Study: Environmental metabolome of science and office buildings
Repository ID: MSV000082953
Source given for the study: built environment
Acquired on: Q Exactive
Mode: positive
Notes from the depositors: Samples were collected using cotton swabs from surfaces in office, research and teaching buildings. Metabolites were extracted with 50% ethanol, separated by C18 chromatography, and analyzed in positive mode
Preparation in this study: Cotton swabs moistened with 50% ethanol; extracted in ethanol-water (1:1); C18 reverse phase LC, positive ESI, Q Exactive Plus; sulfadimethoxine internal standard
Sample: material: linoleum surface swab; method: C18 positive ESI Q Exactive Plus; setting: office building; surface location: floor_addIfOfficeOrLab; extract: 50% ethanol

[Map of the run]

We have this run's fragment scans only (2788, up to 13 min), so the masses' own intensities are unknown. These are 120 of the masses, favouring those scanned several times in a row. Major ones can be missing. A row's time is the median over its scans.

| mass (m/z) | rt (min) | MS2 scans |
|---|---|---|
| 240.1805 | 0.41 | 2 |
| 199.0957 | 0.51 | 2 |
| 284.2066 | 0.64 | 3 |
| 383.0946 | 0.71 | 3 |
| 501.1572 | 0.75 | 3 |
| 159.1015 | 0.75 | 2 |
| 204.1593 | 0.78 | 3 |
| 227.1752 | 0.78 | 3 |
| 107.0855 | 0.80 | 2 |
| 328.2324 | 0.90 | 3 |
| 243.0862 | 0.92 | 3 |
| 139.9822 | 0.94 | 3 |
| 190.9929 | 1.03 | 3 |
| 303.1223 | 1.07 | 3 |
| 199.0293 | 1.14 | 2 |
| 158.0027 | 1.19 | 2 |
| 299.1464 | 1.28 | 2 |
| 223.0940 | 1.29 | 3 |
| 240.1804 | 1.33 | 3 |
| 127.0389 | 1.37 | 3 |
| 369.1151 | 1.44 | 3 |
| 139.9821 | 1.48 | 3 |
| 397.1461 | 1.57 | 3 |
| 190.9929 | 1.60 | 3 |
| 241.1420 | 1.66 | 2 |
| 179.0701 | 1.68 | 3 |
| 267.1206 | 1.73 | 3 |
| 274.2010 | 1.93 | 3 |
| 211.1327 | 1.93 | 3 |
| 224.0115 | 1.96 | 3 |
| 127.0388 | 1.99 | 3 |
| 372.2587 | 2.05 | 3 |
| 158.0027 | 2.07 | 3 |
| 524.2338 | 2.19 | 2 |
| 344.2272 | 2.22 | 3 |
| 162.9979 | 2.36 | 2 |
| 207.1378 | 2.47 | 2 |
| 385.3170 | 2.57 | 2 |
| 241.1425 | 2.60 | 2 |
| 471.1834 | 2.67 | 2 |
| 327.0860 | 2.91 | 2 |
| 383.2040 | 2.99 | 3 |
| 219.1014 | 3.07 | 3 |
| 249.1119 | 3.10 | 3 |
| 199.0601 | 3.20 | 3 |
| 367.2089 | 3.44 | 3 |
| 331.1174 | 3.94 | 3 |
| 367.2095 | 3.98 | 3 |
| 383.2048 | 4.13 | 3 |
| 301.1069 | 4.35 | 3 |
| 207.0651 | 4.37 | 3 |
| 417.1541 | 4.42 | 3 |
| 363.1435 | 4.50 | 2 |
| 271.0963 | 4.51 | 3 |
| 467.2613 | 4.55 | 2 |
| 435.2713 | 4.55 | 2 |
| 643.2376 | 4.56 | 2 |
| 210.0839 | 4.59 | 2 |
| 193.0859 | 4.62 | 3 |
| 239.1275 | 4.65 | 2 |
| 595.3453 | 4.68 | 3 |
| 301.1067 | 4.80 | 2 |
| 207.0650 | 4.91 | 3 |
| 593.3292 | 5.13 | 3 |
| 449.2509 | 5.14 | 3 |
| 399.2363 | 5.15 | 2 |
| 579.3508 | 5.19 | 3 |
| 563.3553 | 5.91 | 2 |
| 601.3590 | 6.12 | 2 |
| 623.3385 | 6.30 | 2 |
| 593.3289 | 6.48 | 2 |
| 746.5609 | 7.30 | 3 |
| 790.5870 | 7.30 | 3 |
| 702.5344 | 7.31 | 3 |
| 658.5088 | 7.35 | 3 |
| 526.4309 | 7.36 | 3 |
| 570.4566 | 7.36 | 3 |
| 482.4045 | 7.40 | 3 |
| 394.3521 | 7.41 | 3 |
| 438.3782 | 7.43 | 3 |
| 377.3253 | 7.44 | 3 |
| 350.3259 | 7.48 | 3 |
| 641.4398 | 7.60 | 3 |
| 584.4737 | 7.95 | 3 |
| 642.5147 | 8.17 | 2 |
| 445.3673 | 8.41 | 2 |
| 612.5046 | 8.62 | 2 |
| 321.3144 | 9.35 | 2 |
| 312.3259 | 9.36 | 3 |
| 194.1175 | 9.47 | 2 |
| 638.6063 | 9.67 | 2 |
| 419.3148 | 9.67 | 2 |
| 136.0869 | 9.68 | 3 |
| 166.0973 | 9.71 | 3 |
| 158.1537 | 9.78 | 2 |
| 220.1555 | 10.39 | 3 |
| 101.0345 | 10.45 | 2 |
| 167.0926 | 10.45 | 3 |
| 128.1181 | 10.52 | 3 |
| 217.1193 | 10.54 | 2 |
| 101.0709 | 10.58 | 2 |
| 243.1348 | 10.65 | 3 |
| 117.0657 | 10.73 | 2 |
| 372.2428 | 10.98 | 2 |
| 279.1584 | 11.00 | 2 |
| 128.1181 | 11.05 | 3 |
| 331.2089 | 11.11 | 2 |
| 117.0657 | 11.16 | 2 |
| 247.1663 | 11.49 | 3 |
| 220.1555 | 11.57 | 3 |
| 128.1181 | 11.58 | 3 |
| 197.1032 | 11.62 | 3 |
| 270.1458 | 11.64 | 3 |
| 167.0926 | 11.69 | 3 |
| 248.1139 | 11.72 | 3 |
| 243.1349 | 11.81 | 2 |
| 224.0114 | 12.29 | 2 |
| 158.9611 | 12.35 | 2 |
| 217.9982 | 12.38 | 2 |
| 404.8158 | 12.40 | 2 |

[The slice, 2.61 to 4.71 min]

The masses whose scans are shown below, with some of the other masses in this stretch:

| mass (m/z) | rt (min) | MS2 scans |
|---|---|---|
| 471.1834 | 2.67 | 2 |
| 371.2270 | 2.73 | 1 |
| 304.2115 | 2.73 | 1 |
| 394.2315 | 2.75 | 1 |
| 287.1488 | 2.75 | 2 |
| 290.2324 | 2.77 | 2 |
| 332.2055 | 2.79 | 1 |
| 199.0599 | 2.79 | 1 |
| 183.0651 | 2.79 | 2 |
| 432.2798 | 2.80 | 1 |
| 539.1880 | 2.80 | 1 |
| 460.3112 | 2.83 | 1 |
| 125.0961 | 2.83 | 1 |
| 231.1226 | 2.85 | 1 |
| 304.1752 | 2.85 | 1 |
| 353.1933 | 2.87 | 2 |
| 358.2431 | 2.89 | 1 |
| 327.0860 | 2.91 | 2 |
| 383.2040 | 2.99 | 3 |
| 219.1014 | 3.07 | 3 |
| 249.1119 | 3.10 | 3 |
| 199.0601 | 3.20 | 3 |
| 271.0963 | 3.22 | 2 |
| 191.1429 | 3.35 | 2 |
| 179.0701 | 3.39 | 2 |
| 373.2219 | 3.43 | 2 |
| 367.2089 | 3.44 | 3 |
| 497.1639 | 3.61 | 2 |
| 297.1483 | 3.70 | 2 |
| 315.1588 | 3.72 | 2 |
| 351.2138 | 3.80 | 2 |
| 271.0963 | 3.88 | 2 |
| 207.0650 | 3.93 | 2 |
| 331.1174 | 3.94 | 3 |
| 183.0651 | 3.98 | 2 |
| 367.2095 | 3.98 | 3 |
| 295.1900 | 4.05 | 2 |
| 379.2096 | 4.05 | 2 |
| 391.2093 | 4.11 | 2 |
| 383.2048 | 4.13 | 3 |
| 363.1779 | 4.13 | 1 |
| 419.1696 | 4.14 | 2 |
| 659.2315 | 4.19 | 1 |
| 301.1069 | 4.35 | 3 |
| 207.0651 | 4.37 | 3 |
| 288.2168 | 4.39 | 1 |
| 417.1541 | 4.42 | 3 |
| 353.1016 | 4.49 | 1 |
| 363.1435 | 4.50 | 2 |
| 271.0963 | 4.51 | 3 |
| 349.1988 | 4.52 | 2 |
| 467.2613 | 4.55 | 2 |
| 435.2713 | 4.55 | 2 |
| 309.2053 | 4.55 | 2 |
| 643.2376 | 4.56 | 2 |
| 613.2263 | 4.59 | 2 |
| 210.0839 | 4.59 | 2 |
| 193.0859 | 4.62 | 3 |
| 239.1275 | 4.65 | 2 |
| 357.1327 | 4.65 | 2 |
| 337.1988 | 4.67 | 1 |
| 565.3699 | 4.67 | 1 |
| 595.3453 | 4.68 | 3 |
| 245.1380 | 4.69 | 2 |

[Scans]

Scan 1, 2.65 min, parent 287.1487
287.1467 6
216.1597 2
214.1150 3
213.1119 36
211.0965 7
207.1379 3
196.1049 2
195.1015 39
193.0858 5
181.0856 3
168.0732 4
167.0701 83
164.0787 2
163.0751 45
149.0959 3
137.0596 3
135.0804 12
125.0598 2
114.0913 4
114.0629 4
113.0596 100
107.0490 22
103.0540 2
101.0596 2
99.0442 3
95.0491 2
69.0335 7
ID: Best ion formula, uncertain: C14H23O6+. Estimated probability 0.64.
Possible structures for C14H22O6 [M+H]+ (probability): C=C(C)C(=O)OCCOCCOCCOC(=O)C(=C)C: 0.11; none of these: 0.89
Peak formulas, by exact mass: m/z 287.1467 C14H23O6+ precursor; m/z 213.1119 C11H17O4+ (C3H6O2 lost); m/z 211.0965 C11H15O4+ (C3H8O2 lost); m/z 195.1015 C11H15O3+ (C3H8O3 lost); m/z 193.0858 C11H13O3+; m/z 167.0701 C9H11O3+ (C5H12O3 lost); m/z 135.0804 C9H11O+ (C5H12O5 lost); m/z 113.0596 C6H9O2+ (C8H14O4 lost); m/z 107.0490 C7H7O+ (C7H16O5 lost); m/z 69.0335 C4H5O+

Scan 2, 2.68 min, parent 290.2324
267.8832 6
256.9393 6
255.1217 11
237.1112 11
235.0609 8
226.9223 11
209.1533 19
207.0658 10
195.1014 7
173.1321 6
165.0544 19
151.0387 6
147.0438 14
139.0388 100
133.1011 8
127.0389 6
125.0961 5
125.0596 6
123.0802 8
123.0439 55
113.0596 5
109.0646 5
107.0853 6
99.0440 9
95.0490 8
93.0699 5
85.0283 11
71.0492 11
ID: By mass alone: 85.0283 C4H5O2+, 71.0492 C4H7O+.

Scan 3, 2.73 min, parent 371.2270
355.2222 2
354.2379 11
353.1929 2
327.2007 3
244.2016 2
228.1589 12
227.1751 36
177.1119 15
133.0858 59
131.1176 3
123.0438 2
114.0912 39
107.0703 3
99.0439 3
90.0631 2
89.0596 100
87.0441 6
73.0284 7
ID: Best ion formula, uncertain: C16H35O9+. May be an in-source fragment. Estimated probability 0.55.
Peak formulas, by exact mass: m/z 177.1119 C8H17O4+ (C8H18O5 lost); m/z 133.0858 C6H13O3+; m/z 89.0596 C4H9O2+; m/z 87.0441 C4H7O2+; m/z 73.0284 C3H5O2+

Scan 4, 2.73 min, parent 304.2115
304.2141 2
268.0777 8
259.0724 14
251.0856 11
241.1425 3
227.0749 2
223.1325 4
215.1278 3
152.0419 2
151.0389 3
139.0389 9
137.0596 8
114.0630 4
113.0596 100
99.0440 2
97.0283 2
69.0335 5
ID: Likely formula C15H26O5 ([M+NH4]+, ion C15H30NO5+). Estimated probability 0.82.
Peak formulas, by exact mass: m/z 304.2141 C15H30NO5+ precursor; m/z 139.0389 C7H7O3+; m/z 137.0596 C8H9O2+; m/z 113.0596 C6H9O2+ (C9H21NO3 lost); m/z 69.0335 C4H5O+

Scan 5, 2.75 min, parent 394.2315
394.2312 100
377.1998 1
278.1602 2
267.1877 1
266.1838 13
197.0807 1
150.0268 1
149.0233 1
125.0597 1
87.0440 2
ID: Best ion formula, uncertain: C18H33N3NaO5+. Estimated probability 0.54.
Peak formulas, by exact mass: m/z 394.2312 C18H33N3NaO5+ precursor; m/z 266.1838 C12H25N3NaO2+ (C6H8O3 lost); m/z 197.0807 C10H13O4+ (C8H20N3NaO lost); m/z 150.0268 C4H5N3NaO2+; m/z 149.0233 C8H5O3+; m/z 125.0597 C7H9O2+; m/z 87.0440 C4H7O2+

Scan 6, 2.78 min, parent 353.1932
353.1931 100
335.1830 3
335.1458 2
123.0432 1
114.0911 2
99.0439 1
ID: Best ion formula, uncertain: C17H30NaO6+. A better scan would help confirm this. Estimated probability 0.89.
Peak formulas, by exact mass: m/z 353.1931 C17H30NaO6+ precursor; m/z 335.1830 C17H28NaO5+ (H2O lost); m/z 123.0432 C7H7O2+; m/z 99.0439 C5H7O2+

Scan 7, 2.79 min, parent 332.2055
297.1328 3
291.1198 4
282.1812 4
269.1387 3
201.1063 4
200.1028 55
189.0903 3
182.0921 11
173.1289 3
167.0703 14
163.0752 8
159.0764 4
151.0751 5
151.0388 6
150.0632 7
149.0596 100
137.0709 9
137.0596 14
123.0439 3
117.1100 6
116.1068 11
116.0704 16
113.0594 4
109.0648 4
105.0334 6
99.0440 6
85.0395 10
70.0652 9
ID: Best ion formula, uncertain: C16H30NO6+. A better scan would help confirm this. Estimated probability 0.73.
Peak formulas, by exact mass: m/z 167.0703 C9H11O3+; m/z 163.0752 C10H11O2+; m/z 151.0751 C9H11O2+; m/z 151.0388 C8H7O3+; m/z 149.0596 C9H9O2+; m/z 137.0596 C8H9O2+; m/z 113.0594 C6H9O2+; m/z 109.0648 C7H9O+; m/z 105.0334 C7H5O+; m/z 99.0440 C5H7O2+

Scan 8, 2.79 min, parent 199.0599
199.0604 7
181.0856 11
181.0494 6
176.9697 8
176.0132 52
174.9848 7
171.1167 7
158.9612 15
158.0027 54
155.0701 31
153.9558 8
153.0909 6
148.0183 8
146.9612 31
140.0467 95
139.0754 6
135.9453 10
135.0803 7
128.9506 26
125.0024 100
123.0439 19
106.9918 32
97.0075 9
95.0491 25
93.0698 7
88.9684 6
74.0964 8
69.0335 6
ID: Likely formula C9H10O5 ([M+H]+, ion C9H11O5+).

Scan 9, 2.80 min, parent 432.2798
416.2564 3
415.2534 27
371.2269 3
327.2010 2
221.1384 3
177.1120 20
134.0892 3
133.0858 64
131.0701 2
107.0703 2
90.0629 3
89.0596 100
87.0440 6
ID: Likely Nonaethylene glycol, OCCOCCOCCOCCOCCOCCOCCOCCOCCO (C18H38O10, [M+NH4]+). Estimated probability 0.88. Likely class: Organooxygen compounds.
Possible structures for C18H38O10 [M+NH4]+ (probability): Nonaethylene glycol, OCCOCCOCCOCCOCCOCCOCCOCCOCCO: 0.88; none of these: 0.12
Peak formulas, by exact mass: m/z 415.2534 C18H39O10+ (NH3 lost); m/z 177.1120 C8H17O4+; m/z 133.0858 C6H13O3+; m/z 89.0596 C4H9O2+; m/z 87.0440 C4H7O2+

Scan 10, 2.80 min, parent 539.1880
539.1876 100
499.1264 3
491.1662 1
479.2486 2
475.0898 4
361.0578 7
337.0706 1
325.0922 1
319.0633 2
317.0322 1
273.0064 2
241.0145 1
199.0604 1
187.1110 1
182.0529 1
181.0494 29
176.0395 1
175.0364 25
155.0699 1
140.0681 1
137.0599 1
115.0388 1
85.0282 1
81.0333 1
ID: Best ion formula, uncertain: C27H32NaO10+. Estimated probability 0.53.
Possible structures for C27H32O10 [M+Na]+ (probability): COc1cc(C(O)C(CO)Oc2ccc(C(O)C(CO)c3ccc(O)c(OC)c3)cc2OC)ccc1O: 0.31; none of these: 0.69
Peak formulas, by exact mass: m/z 539.1876 C27H32NaO10+ precursor; m/z 325.0922 C15H17O8+; m/z 319.0633 C10H16NaO10+; m/z 199.0604 C9H11O5+; m/z 181.0494 C9H9O4+; m/z 175.0364 C8H8NaO3+

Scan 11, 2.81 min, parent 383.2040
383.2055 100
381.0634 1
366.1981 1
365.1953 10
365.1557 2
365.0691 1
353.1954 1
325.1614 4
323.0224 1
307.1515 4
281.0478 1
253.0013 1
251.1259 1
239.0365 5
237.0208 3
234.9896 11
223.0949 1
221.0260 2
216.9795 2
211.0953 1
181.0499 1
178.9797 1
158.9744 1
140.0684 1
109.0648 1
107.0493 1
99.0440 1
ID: Likely formula C18H32O7 ([M+Na]+, ion C18H32NaO7+).

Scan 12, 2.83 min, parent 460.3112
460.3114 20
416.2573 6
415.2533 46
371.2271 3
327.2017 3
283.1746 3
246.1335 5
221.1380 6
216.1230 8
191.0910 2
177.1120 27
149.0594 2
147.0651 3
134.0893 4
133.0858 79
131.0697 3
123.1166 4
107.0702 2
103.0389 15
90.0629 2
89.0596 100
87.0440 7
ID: Tentatively PEG-10EO, CCOCCOCCOCCOCCOCCOCCOCCOCCOCCO (C20H42O10, [M+NH4]+). Estimated probability 0.54. Likely class: Organooxygen compounds.
Possible structures for C20H42O10 [M+NH4]+ (probability): PEG-10EO, CCOCCOCCOCCOCCOCCOCCOCCOCCOCCO: 0.54; none of these: 0.46
Peak formulas, by exact mass: m/z 460.3114 C20H46NO10+ precursor; m/z 415.2533 C18H39O10+ (C2H7N lost); m/z 246.1335 C11H20NO5+; m/z 221.1380 C10H21O5+; m/z 216.1230 C10H18NO4+; m/z 177.1120 C8H17O4+; m/z 133.0858 C6H13O3+; m/z 103.0389 C4H7O3+; m/z 89.0596 C4H9O2+; m/z 87.0440 C4H7O2+

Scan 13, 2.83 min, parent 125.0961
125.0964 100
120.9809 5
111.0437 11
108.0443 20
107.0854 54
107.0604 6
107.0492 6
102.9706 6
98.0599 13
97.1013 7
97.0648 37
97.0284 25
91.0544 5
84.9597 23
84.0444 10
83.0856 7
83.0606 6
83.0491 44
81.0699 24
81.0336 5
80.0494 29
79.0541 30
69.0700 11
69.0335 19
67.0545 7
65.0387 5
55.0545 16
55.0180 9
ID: Likely formula C8H12O ([M+H]+, ion C8H13O+). Estimated probability 0.80.
Peak formulas, by exact mass: m/z 125.0964 C8H13O+ precursor; m/z 107.0854 C8H11+ (H2O lost); m/z 97.1013 C7H13+ (CO lost); m/z 97.0648 C6H9O+ (C2H4 lost); m/z 91.0544 C7H7+; m/z 83.0856 C6H11+ (C2H2O lost); m/z 83.0491 C5H7O+ (C3H6 lost); m/z 81.0699 C6H9+ (C2H4O lost); m/z 81.0336 C5H5O+ (C3H8 lost); m/z 79.0541 C6H7+ (C2H6O lost); m/z 69.0700 C5H9+ (C3H4O lost); m/z 69.0335 C4H5O+ (C4H8 lost); m/z 67.0545 C5H7+ (C3H6O lost); m/z 65.0387 C5H5+ (C3H8O lost); m/z 55.0545 C4H7+ (C4H6O lost); m/z 55.0180 C3H3O+ (C5H10 lost)

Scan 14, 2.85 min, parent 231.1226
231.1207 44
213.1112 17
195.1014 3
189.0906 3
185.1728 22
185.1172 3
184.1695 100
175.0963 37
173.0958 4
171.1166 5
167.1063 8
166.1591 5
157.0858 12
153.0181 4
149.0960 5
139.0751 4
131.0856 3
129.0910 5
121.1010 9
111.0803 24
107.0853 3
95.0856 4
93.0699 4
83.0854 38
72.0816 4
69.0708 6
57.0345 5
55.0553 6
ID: Likely formula C11H18O5 ([M+H]+, ion C11H19O5+). Estimated probability 0.80.
Possible structures for C11H18O5 [M+H]+ (probability): 8-(oxiran-2-ylmethoxy)-8-oxooctanoic acid, O=C(O)CCCCCCC(=O)OCC1CO1: 0.23; none of these: 0.77
Peak formulas, by exact mass: m/z 231.1207 C11H19O5+ precursor; m/z 213.1112 C11H17O4+ (H2O lost); m/z 175.0963 C8H15O4+ (C3H4O lost); m/z 167.1063 C10H15O2+ (CH2O2 + H2O lost); m/z 157.0858 C8H13O3+ (C3H6O2 lost); m/z 149.0960 C10H13O+; m/z 139.0751 C8H11O2+ (C3H8O3 lost); m/z 129.0910 C7H13O2+ (C4H6O3 lost); m/z 121.1010 C9H13+ (C2H6O5 lost); m/z 111.0803 C7H11O+ (C4H8O4 lost); m/z 95.0856 C7H11+ (C4H8O5 lost); m/z 93.0699 C7H9+ (C4H10O5 lost); m/z 83.0854 C6H11+ (C5H8O5 lost); m/z 69.0708 C5H9+ (C6H10O5 lost)

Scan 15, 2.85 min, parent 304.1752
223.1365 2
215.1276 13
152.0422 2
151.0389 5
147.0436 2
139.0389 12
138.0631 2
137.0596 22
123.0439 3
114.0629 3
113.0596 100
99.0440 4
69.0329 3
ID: Likely C=C(C)C(=O)OCCOCCOCCOC(=O)C(=C)C (C14H22O6, [M+NH4]+). Estimated probability 0.73.
Possible structures for C14H22O6 [M+NH4]+ (probability): C=C(C)C(=O)OCCOCCOCCOC(=O)C(=C)C: 0.73; none of these: 0.27
Peak formulas, by exact mass: m/z 215.1276 C11H19O4+ (C3H7NO2 lost); m/z 151.0389 C8H7O3+; m/z 139.0389 C7H7O3+; m/z 137.0596 C8H9O2+; m/z 113.0596 C6H9O2+ (C8H17NO4 lost)

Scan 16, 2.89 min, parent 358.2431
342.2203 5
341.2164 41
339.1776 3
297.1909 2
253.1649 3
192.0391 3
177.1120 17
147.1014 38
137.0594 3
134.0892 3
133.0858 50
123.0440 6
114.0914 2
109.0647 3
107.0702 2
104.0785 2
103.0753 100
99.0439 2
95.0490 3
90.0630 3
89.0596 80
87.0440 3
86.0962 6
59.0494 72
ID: Likely COCCOCCOCCOCCOCCOCCOCCO (C15H32O8, [M+NH4]+). Estimated probability 0.74. Likely class: Organooxygen compounds.
Possible structures for C15H32O8 [M+NH4]+ (probability): COCCOCCOCCOCCOCCOCCOCCO: 0.74; none of these: 0.26
Peak formulas, by exact mass: m/z 341.2164 C15H33O8+ (NH3 lost); m/z 177.1120 C8H17O4+; m/z 147.1014 C7H15O3+; m/z 133.0858 C6H13O3+; m/z 123.0440 C7H7O2+; m/z 103.0753 C5H11O2+; m/z 89.0596 C4H9O2+; m/z 59.0494 C3H7O+

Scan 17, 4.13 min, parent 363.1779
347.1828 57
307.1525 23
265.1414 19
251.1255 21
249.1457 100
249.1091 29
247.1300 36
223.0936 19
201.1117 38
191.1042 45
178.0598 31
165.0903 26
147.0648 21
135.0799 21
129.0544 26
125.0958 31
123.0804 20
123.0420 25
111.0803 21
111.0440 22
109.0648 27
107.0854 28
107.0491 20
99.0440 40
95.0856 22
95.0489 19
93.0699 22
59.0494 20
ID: The ion is C18H28NaO6+. This ion alone may not settle the call. Estimated probability 0.91.
Peak formulas, by exact mass: m/z 265.1414 C13H22NaO4+ (C5H6O2 lost); m/z 251.1255 C12H20NaO4+ (C6H8O2 lost); m/z 249.1457 C13H22NaO3+ (C5H6O3 lost); m/z 249.1091 C12H18NaO4+ (C6H10O2 lost); m/z 247.1300 C13H20NaO3+ (C5H8O3 lost); m/z 223.0936 C10H16NaO4+ (C8H12O2 lost); m/z 201.1117 C10H17O4+ (C8H11NaO2 lost); m/z 191.1042 C10H16NaO2+ (C8H12O4 lost); m/z 165.0903 C10H13O2+ (C8H15NaO4 lost); m/z 147.0648 C6H11O4+; m/z 135.0799 C9H11O+; m/z 129.0544 C6H9O3+; m/z 125.0958 C8H13O+; m/z 123.0804 C8H11O+; m/z 123.0420 C5H8NaO2+; m/z 111.0803 C7H11O+; m/z 111.0440 C6H7O2+; m/z 109.0648 C7H9O+; m/z 107.0854 C8H11+; m/z 107.0491 C7H7O+; m/z 99.0440 C5H7O2+; m/z 95.0856 C7H11+; m/z 95.0489 C6H7O+; m/z 93.0699 C7H9+; m/z 59.0494 C3H7O+

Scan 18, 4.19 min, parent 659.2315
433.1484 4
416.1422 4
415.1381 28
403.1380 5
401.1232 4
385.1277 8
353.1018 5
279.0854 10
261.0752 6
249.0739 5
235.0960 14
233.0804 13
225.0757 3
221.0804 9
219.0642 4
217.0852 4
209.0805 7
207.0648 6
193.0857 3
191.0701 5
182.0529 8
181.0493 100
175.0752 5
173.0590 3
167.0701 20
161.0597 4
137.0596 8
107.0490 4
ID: Likely formula C33H38O14 ([M+H]+, ion C33H39O14+). Estimated probability 0.98. Likely class: Furanoid lignans.
Peak formulas, by exact mass: m/z 415.1381 C22H23O8+; m/z 403.1380 C21H23O8+; m/z 385.1277 C21H21O7+; m/z 353.1018 C20H17O6+; m/z 279.0854 C14H15O6+; m/z 261.0752 C14H13O5+; m/z 235.0960 C13H15O4+; m/z 233.0804 C13H13O4+; m/z 221.0804 C12H13O4+; m/z 217.0852 C13H13O3+; m/z 209.0805 C11H13O4+; m/z 207.0648 C11H11O4+; m/z 191.0701 C11H11O3+; m/z 181.0493 C9H9O4+; m/z 175.0752 C11H11O2+; m/z 167.0701 C9H11O3+; m/z 161.0597 C10H9O2+; m/z 137.0596 C8H9O2+; m/z 107.0490 C7H7O+

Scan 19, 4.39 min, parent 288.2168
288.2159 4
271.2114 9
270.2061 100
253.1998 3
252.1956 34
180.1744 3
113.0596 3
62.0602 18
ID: The ion is C15H30NO4+. Estimated probability 1.00.
Peak formulas, by exact mass: m/z 288.2159 C15H30NO4+ precursor; m/z 270.2061 C15H28NO3+ (H2O lost); m/z 252.1956 C15H26NO2+ (2 H2O lost); m/z 62.0602 C2H8NO+

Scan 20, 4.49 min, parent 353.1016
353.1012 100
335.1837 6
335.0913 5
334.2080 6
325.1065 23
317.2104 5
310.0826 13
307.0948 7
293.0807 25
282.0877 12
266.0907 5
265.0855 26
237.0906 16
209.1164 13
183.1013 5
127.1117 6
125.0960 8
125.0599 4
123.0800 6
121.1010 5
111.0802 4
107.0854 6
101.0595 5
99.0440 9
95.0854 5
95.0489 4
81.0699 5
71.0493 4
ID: The ion is C20H17O6+. Estimated probability 1.00.
Peak formulas, by exact mass: m/z 353.1012 C20H17O6+ precursor; m/z 335.0913 C20H15O5+ (H2O lost); m/z 325.1065 C19H17O5+ (CO lost); m/z 310.0826 C18H14O5+•; m/z 293.0807 C18H13O4+ (C2H4O2 lost); m/z 282.0877 C17H14O4+•; m/z 265.0855 C17H13O3+ (C3H4O3 lost); m/z 237.0906 C16H13O2+ (C4H4O4 lost); m/z 125.0599 C7H9O2+; m/z 123.0800 C8H11O+; m/z 107.0854 C8H11+; m/z 101.0595 C5H9O2+; m/z 99.0440 C5H7O2+; m/z 95.0489 C6H7O+; m/z 81.0699 C6H9+; m/z 71.0493 C4H7O+

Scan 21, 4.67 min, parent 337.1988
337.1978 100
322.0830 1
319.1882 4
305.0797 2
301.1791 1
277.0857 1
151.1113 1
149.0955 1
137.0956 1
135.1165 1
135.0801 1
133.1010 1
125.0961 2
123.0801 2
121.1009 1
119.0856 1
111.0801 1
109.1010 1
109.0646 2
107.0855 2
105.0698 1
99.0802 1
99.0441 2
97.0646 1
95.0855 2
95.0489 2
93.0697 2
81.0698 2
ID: Losses from the precursor: H2O to 319.1882. By mass alone: 151.1113 C10H15O+, 149.0955 C10H13O+, 137.0956 C9H13O+, 135.1165 C10H15+, 135.0801 C9H11O+, 133.1010 C10H13+, 125.0961 C8H13O+, 123.0801 C8H11O+, 121.1009 C9H13+, 119.0856 C9H11+, 111.0801 C7H11O+, 109.1010 C8H13+, 109.0646 C7H9O+, 107.0855 C8H11+, 105.0698 C8H9+, 99.0802 C6H11O+, 99.0441 C5H7O2+, 97.0646 C6H9O+, 95.0855 C7H11+, 95.0489 C6H7O+, 93.0697 C7H9+, 81.0698 C6H9+. Candidate ion formulas, none certain: C17H30NaO5+ 0.27.

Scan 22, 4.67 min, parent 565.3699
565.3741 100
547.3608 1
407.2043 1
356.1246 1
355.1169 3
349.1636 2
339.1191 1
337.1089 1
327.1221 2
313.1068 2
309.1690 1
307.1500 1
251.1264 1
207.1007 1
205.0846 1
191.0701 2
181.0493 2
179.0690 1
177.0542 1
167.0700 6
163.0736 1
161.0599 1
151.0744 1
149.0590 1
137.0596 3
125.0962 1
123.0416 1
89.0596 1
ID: Losses from the precursor: H2O to 547.3608. By mass alone: 137.0596 C8H9O2+, 125.0962 C8H13O+, 89.0596 C4H9O2+. Possible markers: 89.0596 (polyethylene glycol unit).

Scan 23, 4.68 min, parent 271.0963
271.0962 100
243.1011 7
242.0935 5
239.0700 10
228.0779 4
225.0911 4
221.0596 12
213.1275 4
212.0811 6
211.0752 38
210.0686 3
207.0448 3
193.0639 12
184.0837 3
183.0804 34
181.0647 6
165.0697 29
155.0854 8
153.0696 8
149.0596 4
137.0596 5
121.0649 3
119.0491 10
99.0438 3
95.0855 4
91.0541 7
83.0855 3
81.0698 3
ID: [M+H]+ of C16H14O4; a weak lead is COc1cc(C=Cc2ccc(O)c(C=O)c2)ccc1O or something close to it. Estimated probability 0.51.
Possible structures for C16H14O4 [M+H]+ (probability): COc1cc(C=Cc2ccc(O)c(C=O)c2)ccc1O: 0.12; COc1cc(C=Cc2ccc(O)cc2)cc(C=O)c1O (in silico): 0.05; none of these: 0.83
Peak formulas, by exact mass: m/z 271.0962 C16H15O4+ precursor; m/z 243.1011 C15H15O3+ (CO lost); m/z 242.0935 C15H14O3+•; m/z 239.0700 C15H11O3+ (CH4O lost); m/z 228.0779 C14H12O3+•; m/z 225.0911 C15H13O2+ (CH2O2 lost); m/z 221.0596 C15H9O2+; m/z 211.0752 C14H11O2+ (C2H4O2 lost); m/z 193.0639 C14H9O+ (C2H6O3 lost); m/z 183.0804 C13H11O+ (C3H4O3 lost); m/z 181.0647 C13H9O+ (C3H6O3 lost); m/z 165.0697 C13H9+ (C3H6O4 lost); m/z 155.0854 C12H11+ (C4H4O4 lost); m/z 153.0696 C12H9+ (C4H6O4 lost); m/z 149.0596 C9H9O2+ (C7H6O2 lost); m/z 137.0596 C8H9O2+ (C8H6O2 lost); m/z 121.0649 C8H9O+ (C8H6O3 lost); m/z 119.0491 C8H7O+ (C8H8O3 lost); m/z 99.0438 C5H7O2+ (C11H8O2 lost); m/z 91.0541 C7H7+ (C9H8O4 lost); m/z 81.0698 C6H9+ (C10H6O4 lost)

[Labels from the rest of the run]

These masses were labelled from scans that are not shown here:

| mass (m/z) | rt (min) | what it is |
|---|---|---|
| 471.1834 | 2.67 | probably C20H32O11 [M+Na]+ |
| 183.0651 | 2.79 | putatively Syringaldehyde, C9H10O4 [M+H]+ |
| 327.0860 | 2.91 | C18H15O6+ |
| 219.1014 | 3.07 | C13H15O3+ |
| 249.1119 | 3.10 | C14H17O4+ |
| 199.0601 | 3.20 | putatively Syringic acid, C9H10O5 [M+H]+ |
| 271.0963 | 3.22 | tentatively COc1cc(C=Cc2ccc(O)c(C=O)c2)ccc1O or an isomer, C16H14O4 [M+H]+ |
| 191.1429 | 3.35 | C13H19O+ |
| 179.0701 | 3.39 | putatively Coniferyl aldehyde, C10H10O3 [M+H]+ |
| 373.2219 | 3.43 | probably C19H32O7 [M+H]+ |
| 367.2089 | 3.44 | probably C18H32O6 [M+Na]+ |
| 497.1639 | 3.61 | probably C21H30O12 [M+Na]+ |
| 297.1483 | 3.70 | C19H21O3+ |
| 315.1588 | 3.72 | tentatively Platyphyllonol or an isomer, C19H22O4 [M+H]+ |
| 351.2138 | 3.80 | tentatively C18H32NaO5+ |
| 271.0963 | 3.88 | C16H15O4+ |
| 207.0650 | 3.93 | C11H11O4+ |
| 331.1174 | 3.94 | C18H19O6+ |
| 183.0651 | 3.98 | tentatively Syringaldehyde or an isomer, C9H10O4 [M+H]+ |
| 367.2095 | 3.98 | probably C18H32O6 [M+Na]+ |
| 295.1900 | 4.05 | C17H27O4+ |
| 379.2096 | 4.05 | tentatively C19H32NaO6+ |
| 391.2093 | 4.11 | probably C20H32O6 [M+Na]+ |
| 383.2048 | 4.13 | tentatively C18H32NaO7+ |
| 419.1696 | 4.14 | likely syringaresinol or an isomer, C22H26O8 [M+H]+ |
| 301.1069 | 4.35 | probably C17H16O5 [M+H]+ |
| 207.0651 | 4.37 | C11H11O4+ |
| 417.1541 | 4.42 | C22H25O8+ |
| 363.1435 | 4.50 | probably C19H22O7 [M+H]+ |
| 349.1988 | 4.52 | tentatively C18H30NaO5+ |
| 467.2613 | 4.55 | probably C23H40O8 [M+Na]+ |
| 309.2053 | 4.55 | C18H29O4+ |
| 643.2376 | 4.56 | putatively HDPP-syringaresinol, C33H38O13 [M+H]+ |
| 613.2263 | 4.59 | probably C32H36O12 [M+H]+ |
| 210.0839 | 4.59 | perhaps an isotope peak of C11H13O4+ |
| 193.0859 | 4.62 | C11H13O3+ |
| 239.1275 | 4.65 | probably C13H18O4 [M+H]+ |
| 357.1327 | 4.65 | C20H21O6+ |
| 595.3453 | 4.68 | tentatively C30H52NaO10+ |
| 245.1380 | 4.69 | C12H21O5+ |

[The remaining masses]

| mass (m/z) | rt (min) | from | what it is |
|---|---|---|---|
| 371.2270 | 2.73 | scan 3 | tentatively C16H35O9+, in a PEG-type series, so probably a contaminant |
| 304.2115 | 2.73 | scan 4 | probably C15H26O5 [M+NH4]+ |
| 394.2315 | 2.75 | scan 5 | tentatively C18H33N3NaO5+ |
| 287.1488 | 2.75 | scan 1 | tentatively C14H23O6+ |
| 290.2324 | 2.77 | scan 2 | unassigned |
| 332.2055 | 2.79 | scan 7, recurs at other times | tentatively C16H30NO6+ (perhaps background, or a peak's tail) |
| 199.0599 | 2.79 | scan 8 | probably C9H10O5 [M+H]+ |
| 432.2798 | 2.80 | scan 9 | likely Nonaethylene glycol, C18H38O10 [M+NH4]+, usually a lab contaminant |
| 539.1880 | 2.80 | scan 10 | tentatively C27H32NaO10+ |
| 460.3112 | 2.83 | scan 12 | tentatively PEG-10EO, C20H42O10 [M+NH4]+, usually a lab contaminant |
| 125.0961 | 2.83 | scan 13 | probably C8H12O [M+H]+ |
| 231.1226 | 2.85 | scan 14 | probably C11H18O5 [M+H]+ |
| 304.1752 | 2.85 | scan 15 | likely C=C(C)C(=O)OCCOCCOCCOC(=O)C(=C)C, C14H22O6 [M+NH4]+, usually a lab contaminant |
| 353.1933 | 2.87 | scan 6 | tentatively C17H30NaO6+ |
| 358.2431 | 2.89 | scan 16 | likely COCCOCCOCCOCCOCCOCCOCCO, C15H32O8 [M+NH4]+, usually a lab contaminant |
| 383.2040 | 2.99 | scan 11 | probably C18H32O7 [M+Na]+ |
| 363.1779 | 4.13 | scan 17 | probably C18H28NaO6+ |
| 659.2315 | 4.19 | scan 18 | probably C33H38O14 [M+H]+ |
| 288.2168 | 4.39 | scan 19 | C15H30NO4+ |
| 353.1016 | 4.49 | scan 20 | C20H17O6+ |
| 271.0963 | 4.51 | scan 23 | tentatively COc1cc(C=Cc2ccc(O)c(C=O)c2)ccc1O or an isomer, C16H14O4 [M+H]+ |
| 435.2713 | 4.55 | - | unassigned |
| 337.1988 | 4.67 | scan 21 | unassigned |
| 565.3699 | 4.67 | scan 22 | unassigned |